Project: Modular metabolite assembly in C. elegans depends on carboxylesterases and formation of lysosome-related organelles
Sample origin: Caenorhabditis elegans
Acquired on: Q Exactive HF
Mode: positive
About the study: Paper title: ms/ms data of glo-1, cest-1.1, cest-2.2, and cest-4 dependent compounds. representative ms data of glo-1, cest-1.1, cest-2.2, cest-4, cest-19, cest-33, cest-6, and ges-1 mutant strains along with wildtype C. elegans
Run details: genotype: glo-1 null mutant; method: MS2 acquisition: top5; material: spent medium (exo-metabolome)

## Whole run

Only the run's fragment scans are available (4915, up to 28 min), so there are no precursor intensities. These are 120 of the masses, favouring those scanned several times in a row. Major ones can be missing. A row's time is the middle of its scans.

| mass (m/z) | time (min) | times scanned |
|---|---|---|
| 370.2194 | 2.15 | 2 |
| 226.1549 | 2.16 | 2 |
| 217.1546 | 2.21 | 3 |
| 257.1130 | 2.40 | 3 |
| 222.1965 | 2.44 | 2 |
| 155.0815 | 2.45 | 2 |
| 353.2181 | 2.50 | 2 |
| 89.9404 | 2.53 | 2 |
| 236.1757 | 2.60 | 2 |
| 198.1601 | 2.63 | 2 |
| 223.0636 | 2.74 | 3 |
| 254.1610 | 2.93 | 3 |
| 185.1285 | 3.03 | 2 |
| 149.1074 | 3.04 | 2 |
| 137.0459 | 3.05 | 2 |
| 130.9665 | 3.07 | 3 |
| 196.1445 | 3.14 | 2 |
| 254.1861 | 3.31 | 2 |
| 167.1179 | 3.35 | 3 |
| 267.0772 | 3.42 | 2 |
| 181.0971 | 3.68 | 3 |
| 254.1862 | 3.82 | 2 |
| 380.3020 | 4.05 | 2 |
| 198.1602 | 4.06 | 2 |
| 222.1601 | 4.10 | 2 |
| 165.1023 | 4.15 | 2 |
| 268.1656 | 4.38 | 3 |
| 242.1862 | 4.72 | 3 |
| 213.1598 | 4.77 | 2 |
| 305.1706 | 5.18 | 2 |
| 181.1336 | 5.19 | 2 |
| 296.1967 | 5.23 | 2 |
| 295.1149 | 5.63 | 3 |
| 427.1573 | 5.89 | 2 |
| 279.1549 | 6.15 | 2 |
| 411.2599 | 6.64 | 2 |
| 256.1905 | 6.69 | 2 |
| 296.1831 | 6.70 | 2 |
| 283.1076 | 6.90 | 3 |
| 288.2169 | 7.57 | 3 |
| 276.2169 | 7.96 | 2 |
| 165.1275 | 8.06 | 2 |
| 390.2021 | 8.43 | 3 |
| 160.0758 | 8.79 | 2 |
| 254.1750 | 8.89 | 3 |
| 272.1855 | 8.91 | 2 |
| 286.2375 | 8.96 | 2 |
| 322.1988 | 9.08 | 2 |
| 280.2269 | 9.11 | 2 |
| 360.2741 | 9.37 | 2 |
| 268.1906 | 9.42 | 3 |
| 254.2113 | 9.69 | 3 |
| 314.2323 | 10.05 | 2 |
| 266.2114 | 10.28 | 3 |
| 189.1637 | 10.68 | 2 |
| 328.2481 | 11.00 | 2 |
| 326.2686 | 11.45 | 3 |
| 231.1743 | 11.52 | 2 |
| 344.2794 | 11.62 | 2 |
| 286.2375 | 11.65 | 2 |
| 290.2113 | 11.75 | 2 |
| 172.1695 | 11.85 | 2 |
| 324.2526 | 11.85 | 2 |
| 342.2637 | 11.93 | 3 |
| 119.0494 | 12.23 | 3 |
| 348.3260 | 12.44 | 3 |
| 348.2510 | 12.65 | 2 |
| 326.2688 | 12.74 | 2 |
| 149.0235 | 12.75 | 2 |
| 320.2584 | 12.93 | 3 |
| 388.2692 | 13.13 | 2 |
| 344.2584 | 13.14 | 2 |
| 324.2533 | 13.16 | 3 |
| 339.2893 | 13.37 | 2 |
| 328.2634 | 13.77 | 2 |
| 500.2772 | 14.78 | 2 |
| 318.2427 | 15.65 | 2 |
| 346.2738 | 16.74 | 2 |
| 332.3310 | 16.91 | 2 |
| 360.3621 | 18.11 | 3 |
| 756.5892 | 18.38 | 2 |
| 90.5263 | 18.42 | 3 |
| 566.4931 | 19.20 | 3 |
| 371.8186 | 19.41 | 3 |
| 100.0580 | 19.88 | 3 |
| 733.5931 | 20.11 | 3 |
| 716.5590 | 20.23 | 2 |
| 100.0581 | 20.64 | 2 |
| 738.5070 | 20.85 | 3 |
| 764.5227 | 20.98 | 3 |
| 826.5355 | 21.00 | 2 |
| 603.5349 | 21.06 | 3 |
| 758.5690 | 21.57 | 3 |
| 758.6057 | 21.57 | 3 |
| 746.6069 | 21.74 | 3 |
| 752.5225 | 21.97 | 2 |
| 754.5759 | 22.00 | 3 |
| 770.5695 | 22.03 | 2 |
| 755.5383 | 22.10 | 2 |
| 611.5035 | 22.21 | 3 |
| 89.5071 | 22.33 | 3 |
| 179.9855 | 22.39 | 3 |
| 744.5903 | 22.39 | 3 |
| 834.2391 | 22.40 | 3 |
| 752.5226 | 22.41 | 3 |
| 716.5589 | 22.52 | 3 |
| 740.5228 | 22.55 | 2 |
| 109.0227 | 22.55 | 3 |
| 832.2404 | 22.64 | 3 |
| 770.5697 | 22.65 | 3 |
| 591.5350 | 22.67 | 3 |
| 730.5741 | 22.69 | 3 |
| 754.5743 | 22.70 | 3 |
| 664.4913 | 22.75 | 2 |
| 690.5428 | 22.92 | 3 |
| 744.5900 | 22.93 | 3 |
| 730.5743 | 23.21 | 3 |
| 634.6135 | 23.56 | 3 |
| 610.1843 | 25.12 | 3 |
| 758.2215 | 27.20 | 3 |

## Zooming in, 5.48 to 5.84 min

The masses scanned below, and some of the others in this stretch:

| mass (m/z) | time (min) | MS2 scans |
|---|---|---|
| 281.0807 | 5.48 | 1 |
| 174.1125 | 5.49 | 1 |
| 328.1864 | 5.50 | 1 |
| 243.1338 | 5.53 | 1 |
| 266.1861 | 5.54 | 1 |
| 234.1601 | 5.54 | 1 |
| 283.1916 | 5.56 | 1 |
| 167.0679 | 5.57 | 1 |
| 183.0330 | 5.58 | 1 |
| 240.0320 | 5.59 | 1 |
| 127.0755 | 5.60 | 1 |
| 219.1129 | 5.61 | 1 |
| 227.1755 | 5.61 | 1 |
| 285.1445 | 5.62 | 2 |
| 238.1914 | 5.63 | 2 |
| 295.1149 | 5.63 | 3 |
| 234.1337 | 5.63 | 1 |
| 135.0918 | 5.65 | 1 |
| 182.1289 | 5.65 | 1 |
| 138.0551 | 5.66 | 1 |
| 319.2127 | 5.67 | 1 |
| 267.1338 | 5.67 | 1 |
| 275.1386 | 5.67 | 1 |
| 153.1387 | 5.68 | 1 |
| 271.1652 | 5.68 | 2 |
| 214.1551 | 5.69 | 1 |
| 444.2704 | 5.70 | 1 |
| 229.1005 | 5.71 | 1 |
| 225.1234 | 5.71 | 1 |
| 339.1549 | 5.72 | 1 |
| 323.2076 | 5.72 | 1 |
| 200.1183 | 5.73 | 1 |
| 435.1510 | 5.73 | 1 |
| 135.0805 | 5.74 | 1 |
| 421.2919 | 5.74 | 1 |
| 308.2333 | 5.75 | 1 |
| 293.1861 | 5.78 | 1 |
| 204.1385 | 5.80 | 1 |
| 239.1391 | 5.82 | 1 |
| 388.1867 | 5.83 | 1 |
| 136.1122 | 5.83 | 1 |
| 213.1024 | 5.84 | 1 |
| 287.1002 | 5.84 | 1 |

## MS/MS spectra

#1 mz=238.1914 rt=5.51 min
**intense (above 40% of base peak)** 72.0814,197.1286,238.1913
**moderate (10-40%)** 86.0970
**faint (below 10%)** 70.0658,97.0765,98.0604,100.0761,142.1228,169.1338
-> Small ions: 169.1338 C9H17N2O+, 142.1228 C8H16NO+, 98.0604 C5H8NO+, 97.0765 C5H9N2+, 86.0970 C5H12N+, 72.0814 C4H10N+, 70.0658 C4H8N+.

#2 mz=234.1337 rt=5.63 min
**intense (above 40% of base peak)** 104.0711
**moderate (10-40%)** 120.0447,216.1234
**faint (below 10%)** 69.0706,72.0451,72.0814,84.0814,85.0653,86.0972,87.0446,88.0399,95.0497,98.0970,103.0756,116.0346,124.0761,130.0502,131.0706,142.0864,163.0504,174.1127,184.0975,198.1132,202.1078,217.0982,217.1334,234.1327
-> [M+H]+ of C10H19NO5; best candidate, uncertain: Methyl pantothenate, COC(=O)CCNC(=O)C(O)C(C)(C)CO. Class: Carboxylic acids and derivatives.
Fragment ions:
234.1327: C10H20NO5+ precursor
216.1234: C10H18NO4+ loss of H2O
202.1078: C9H16NO4+ loss of CH4O
198.1132: C10H16NO3+ loss of 2 H2O
184.0975: C9H14NO3+
130.0502: C5H8NO3+
124.0761: C7H10NO+
120.0447: C7H6NO+
116.0346: C4H6NO3+
104.0711: C4H10NO2+
103.0756: C5H11O2+
98.0970: C6H12N+
88.0399: C3H6NO2+
86.0972: C5H12N+
85.0653: C5H9O+
72.0451: C3H6NO+
Structure candidates for C10H19NO5 [M+H]+, most likely first:
Methyl pantothenate, COC(=O)CCNC(=O)C(O)C(C)(C)CO 0.63
not listed 0.37

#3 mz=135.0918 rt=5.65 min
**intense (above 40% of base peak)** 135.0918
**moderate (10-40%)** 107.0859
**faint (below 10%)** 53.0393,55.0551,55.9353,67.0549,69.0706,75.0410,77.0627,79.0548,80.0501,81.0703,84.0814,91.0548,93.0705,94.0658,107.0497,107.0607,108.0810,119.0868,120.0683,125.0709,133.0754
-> The ion is C8H11N2+.
Fragment ions:
135.0918: C8H11N2+ precursor
120.0683: C7H8N2+•
108.0810: C7H10N+ loss of HCN
107.0607: C6H7N2+ loss of C2H4
94.0658: C6H8N+ loss of C2H3N
93.0705: C7H9+ loss of CH2N2
91.0548: C7H7+ loss of CH4N2
81.0703: C6H9+ loss of C2H2N2
80.0501: C5H6N+ loss of C3H5N
79.0548: C6H7+ loss of C2H4N2
69.0706: C5H9+ loss of C3H2N2
67.0549: C5H7+ loss of C3H4N2
55.0551: C4H7+ loss of C4H4N2
53.0393: C4H5+ loss of C4H6N2

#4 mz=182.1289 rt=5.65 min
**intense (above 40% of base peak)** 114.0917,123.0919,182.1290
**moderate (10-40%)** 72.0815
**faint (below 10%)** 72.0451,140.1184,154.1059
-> The ion is C9H16N3O+.
Fragment ions:
182.1290: C9H16N3O+ precursor
140.1184: C7H14N3+ loss of C2H2O
123.0919: C7H11N2+ loss of C2H5NO
114.0917: C6H12NO+ loss of C3H4N2
72.0815: C4H10N+
72.0451: C3H6NO+

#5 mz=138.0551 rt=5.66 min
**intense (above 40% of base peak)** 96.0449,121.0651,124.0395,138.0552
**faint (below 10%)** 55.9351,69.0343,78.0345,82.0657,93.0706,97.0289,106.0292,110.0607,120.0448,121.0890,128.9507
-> The ion is C7H8NO2+. Class: Pyridines and derivatives.
Fragment ions:
138.0552: C7H8NO2+ precursor
124.0395: C6H6NO2+ loss of CH2
110.0607: C6H8NO+ loss of CO
106.0292: C6H4NO+ loss of CH4O
96.0449: C5H6NO+ loss of C2H2O
82.0657: C5H8N+ loss of C2O2
78.0345: C5H4N+ loss of C2H4O2
69.0343: C4H5O+ loss of C3H3NO

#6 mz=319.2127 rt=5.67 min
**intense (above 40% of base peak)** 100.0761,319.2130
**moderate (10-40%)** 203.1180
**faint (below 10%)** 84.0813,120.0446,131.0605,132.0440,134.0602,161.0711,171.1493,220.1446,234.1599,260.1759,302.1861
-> The ion is C17H27N4O2+. This ion alone may not settle the call.
Fragment ions:
319.2130: C17H27N4O2+ precursor
220.1446: C12H18N3O+ loss of C5H9NO
203.1180: C12H15N2O+
134.0602: C8H8NO+
120.0446: C7H6NO+
100.0761: C5H10NO+
84.0813: C5H10N+

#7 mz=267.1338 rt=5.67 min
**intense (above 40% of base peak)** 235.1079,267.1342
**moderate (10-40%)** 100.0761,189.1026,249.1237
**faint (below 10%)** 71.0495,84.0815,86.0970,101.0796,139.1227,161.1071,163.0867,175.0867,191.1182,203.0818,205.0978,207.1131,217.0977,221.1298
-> Ion C13H19N2O4+, likely [M+H]+ of C13H18N2O4; structure open.
Fragment ions:
267.1342: C13H19N2O4+ precursor
249.1237: C13H17N2O3+ loss of H2O
235.1079: C12H15N2O3+ loss of CH4O
217.0977: C12H13N2O2+
189.1026: C11H13N2O+ loss of C2H6O3
175.0867: C10H11N2O+ loss of C3H8O3
163.0867: C9H11N2O+
100.0761: C5H10NO+
86.0970: C5H12N+
84.0815: C5H10N+

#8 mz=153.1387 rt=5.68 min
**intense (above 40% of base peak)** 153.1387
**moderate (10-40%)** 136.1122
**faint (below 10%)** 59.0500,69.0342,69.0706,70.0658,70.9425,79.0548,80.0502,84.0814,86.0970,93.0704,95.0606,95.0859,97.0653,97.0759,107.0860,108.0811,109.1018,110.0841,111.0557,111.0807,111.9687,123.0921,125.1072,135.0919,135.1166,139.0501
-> The ion is C9H17N2+.
Fragment ions:
153.1387: C9H17N2+ precursor
136.1122: C9H14N+ loss of NH3
123.0921: C7H11N2+ loss of C2H6
109.1018: C8H13+ loss of CH4N2
107.0860: C8H11+ loss of CH6N2
97.0759: C5H9N2+ loss of C4H8
95.0859: C7H11+ loss of C2H6N2
95.0606: C5H7N2+ loss of C4H10
93.0704: C7H9+ loss of C2H8N2
86.0970: C5H12N+ loss of C4H5N
84.0814: C5H10N+ loss of C4H7N
80.0502: C5H6N+ loss of C4H11N
70.0658: C4H8N+ loss of C5H9N
69.0706: C5H9+ loss of C4H8N2

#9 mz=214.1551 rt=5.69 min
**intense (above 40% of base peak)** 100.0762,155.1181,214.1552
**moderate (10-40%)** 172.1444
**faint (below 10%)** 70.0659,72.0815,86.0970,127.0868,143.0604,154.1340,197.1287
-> Ion C10H20N3O2+, likely [M+H]+ of C10H19N3O2; structure open.
Fragment ions:
214.1552: C10H20N3O2+ precursor
197.1287: C10H17N2O2+ loss of NH3
172.1444: C8H18N3O+ loss of C2H2O
155.1181: C8H15N2O+ loss of C2H5NO
154.1340: C8H16N3+ loss of C2H4O2
127.0868: C6H11N2O+ loss of C4H9NO
100.0762: C5H10NO+
72.0815: C4H10N+

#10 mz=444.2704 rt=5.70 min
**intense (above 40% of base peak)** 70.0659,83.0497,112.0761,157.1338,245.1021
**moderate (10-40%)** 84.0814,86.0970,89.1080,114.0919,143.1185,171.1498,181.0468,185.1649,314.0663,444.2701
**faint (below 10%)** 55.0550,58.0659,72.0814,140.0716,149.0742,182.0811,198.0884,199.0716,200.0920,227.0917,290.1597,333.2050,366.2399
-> Tentative formulas, best first: C21H38N3O7+, score 0.57. If right, neutral C21H37N3O7, [M+H]+. Assuming C21H38N3O7+: fragments: 366.2399 C19H32N3O4+, 245.1021 C11H17O6+, 227.0917 C11H15O5+, 200.0920 C9H14NO4+, 199.0716 C8H11N2O4+, 198.0884 C8H12N3O3+, 185.1649 C10H21N2O+, 182.0811 C9H12NO3+, 181.0468 C4H9N2O6+, 171.1498 C9H19N2O+, 157.1338 C8H17N2O+, 143.1185 C7H15N2O+, 140.0716 C7H10NO2+, 114.0919 C6H12NO+, 112.0761 C6H10NO+, 89.1080 C4H13N2+, 86.0970 C5H12N+, 84.0814 C5H10N+, 83.0497 C5H7O+, 72.0814 C4H10N+, 70.0659 C4H8N+, 58.0659 C3H8N+, 55.0550 C4H7+.

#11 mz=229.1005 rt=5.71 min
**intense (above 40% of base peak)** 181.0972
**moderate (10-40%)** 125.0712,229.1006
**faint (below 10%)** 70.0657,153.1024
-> [M+H]+ of C10H16N2O2S; a weak lead is cyclo(methionylpropyl), CSCCC1NC(=O)C2CCCN2C1=O or something close to it.
Fragment ions:
229.1006: C10H17N2O2S+ precursor
181.0972: C9H13N2O2+ loss of CH4S
153.1024: C8H13N2O+ loss of C2H4OS
125.0712: C6H9N2O+

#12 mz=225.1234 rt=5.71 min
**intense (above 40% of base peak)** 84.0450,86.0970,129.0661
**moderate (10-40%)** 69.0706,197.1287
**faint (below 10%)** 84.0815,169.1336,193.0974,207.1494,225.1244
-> The ion is C11H17N2O3+. Class: Carboxylic acids and derivatives.
Fragment ions:
225.1244: C11H17N2O3+ precursor
197.1287: C10H17N2O2+ loss of CO
193.0974: C10H13N2O2+ loss of CH4O
169.1336: C9H17N2O+ loss of C2O2
129.0661: C5H9N2O2+ loss of C6H8O
86.0970: C5H12N+
84.0450: C4H6NO+
69.0706: C5H9+

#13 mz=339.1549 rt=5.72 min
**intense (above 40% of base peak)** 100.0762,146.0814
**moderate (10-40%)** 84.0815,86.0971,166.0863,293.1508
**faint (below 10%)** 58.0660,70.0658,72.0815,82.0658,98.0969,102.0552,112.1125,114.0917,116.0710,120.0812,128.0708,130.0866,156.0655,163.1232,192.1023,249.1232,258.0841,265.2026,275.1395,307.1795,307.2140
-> Ion C16H23N2O6+, likely [M+H]+ of C16H22N2O6; structure open. Class: Carboxylic acids and derivatives.
Fragment ions:
293.1508: C15H21N2O4+ loss of CH2O2
192.1023: C11H14NO2+
166.0863: C9H12NO2+
163.1232: C10H15N2+
146.0814: C6H12NO3+
130.0866: C6H12NO2+
128.0708: C6H10NO2+
120.0812: C8H10N+
116.0710: C5H10NO2+
114.0917: C6H12NO+
102.0552: C4H8NO2+
100.0762: C5H10NO+
86.0971: C5H12N+
84.0815: C5H10N+
82.0658: C5H8N+
70.0658: C4H8N+

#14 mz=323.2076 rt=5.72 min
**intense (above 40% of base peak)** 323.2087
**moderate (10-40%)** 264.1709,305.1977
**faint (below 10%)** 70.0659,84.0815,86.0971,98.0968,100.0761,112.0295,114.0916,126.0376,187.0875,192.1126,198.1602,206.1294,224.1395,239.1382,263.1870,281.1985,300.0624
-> Tentative composition C16H27N4O3+.
Fragment ions:
323.2087: C16H27N4O3+ precursor
305.1977: C16H25N4O2+ loss of H2O
281.1985: C14H25N4O2+ loss of C2H2O
264.1709: C14H22N3O2+ loss of C2H5NO
263.1870: C14H23N4O+ loss of C2H4O2
224.1395: C11H18N3O2+ loss of C5H9NO
206.1294: C11H16N3O+
198.1602: C10H20N3O+
114.0916: C6H12NO+
100.0761: C5H10NO+
98.0968: C6H12N+
86.0971: C5H12N+
84.0815: C5H10N+
70.0659: C4H8N+
Structure candidates for C16H26N4O3 [M+H]+, most likely first:
CC(=O)NCC1C(=O)N2CC(NC(C)=O)CC2CN1CC1CC1 0.11
not listed 0.89

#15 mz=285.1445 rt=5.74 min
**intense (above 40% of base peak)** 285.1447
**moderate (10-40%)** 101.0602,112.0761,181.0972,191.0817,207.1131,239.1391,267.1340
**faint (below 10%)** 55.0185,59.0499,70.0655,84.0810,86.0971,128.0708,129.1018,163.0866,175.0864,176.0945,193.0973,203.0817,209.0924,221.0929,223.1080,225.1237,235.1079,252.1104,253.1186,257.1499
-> Ion C13H21N2O5+, likely [M+H]+ of C13H20N2O5; structure open.
Fragment ions:
285.1447: C13H21N2O5+ precursor
257.1499: C12H21N2O4+ loss of CO
253.1186: C12H17N2O4+ loss of CH4O
239.1391: C12H19N2O3+ loss of CH2O2
235.1079: C12H15N2O3+
225.1237: C11H17N2O3+ loss of C2H4O2
223.1080: C11H15N2O3+ loss of C2H6O2
221.0929: C11H13N2O3+
209.0924: C10H13N2O3+ loss of C3H8O2
207.1131: C11H15N2O2+ loss of C2H6O3
203.0817: C11H11N2O2+
193.0973: C10H13N2O2+ loss of C3H8O3
191.0817: C10H11N2O2+
181.0972: C9H13N2O2+
176.0945: C10H12N2O+•
163.0866: C9H11N2O+
128.0708: C6H10NO2+
112.0761: C6H10NO+
101.0602: C5H9O2+
86.0971: C5H12N+
59.0499: C3H7O+

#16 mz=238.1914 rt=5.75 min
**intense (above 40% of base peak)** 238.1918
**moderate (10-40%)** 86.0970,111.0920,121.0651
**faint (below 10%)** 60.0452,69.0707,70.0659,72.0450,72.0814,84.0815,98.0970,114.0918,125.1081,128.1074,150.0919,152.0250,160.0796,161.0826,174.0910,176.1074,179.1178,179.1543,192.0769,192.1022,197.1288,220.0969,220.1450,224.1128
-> Tentative composition C13H24N3O+.
Fragment ions:
238.1918: C13H24N3O+ precursor
179.1543: C11H19N2+ loss of C2H5NO
179.1178: C10H15N2O+ loss of C3H9N
128.1074: C7H14NO+
125.1081: C7H13N2+
121.0651: C8H9O+
114.0918: C6H12NO+
111.0920: C6H11N2+
98.0970: C6H12N+
86.0970: C5H12N+
84.0815: C5H10N+
72.0814: C4H10N+
72.0450: C3H6NO+
70.0659: C4H8N+
69.0707: C5H9+
60.0452: C2H6NO+

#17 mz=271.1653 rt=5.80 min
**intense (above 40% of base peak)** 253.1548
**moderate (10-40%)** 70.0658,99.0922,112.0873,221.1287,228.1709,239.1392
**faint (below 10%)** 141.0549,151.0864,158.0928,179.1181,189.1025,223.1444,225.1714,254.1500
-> Ion C13H23N2O4+, likely [M+H]+ of C13H22N2O4; structure open.
Fragment ions:
253.1548: C13H21N2O3+ loss of H2O
239.1392: C12H19N2O3+ loss of CH4O
223.1444: C12H19N2O2+ loss of CH4O2
221.1287: C12H17N2O2+
141.0549: C7H9O3+
99.0922: C5H11N2+
70.0658: C4H8N+

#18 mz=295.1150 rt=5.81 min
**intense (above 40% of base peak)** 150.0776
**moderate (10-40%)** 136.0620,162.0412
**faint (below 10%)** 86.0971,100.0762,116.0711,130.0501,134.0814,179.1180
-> Ion C11H15N6O4+, likely [M+H]+ of C11H14N6O4; structure open.
Fragment ions:
162.0412: C6H4N5O+
134.0814: C5H12NO3+
100.0762: C5H10NO+
Structure candidates for C11H14N6O4 [M+H]+, most likely first:
NC(=O)Nc1ncnc2c1ncn2C1CC(O)C(CO)O1 0.23
not listed 0.77

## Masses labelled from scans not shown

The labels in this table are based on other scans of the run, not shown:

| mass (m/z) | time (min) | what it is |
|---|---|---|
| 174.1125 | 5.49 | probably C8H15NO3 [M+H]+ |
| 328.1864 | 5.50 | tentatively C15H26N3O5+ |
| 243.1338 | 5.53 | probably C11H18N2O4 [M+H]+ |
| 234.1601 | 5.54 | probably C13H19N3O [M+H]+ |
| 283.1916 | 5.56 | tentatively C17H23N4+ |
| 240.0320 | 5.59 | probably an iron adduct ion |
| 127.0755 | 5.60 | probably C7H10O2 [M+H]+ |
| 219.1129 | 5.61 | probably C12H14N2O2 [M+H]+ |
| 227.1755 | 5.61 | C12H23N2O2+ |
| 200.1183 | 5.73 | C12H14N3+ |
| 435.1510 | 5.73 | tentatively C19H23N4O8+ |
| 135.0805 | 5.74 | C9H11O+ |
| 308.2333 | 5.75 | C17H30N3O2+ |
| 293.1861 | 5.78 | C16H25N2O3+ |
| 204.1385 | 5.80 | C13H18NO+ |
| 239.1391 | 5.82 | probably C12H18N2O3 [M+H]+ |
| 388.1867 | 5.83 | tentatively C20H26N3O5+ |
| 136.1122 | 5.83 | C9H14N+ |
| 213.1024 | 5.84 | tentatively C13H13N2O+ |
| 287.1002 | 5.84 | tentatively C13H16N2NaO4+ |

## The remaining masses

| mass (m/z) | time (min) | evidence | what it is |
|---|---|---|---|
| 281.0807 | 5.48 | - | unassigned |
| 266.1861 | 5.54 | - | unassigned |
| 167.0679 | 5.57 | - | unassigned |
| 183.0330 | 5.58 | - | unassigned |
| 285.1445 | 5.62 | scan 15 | probably C13H20N2O5 [M+H]+ |
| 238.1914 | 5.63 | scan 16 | tentatively C13H24N3O+ |
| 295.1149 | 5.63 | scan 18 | probably C11H14N6O4 [M+H]+ |
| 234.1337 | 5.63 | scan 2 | tentatively Methyl pantothenate, C10H19NO5 [M+H]+ |
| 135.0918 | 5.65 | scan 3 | C8H11N2+ |
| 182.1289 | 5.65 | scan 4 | C9H16N3O+ |
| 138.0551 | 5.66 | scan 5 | C7H8NO2+ |
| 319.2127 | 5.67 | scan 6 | probably C17H27N4O2+ |
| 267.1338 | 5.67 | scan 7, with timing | probably [M+H-H2O]+ of the molecule that gives 285.1445 (C13H20N2O5) |
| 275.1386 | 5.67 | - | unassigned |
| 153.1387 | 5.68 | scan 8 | C9H17N2+ |
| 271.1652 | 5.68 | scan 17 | probably C13H22N2O4 [M+H]+ |
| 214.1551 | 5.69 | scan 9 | probably C10H19N3O2 [M+H]+ |
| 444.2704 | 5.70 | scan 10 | unassigned |
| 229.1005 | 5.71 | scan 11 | tentatively cyclo(methionylpropyl) or an isomer, C10H16N2O2S [M+H]+ |
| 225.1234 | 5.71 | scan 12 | C11H17N2O3+ |
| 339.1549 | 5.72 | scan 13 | probably C16H22N2O6 [M+H]+ |
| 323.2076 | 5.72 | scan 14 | tentatively C16H27N4O3+ |
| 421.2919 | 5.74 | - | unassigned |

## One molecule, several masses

- At 5.62 min, 2 masses probably come from one molecule, C13H20N2O5: 285.1445 [M+H]+ and 267.1338 [M+H-H2O]+.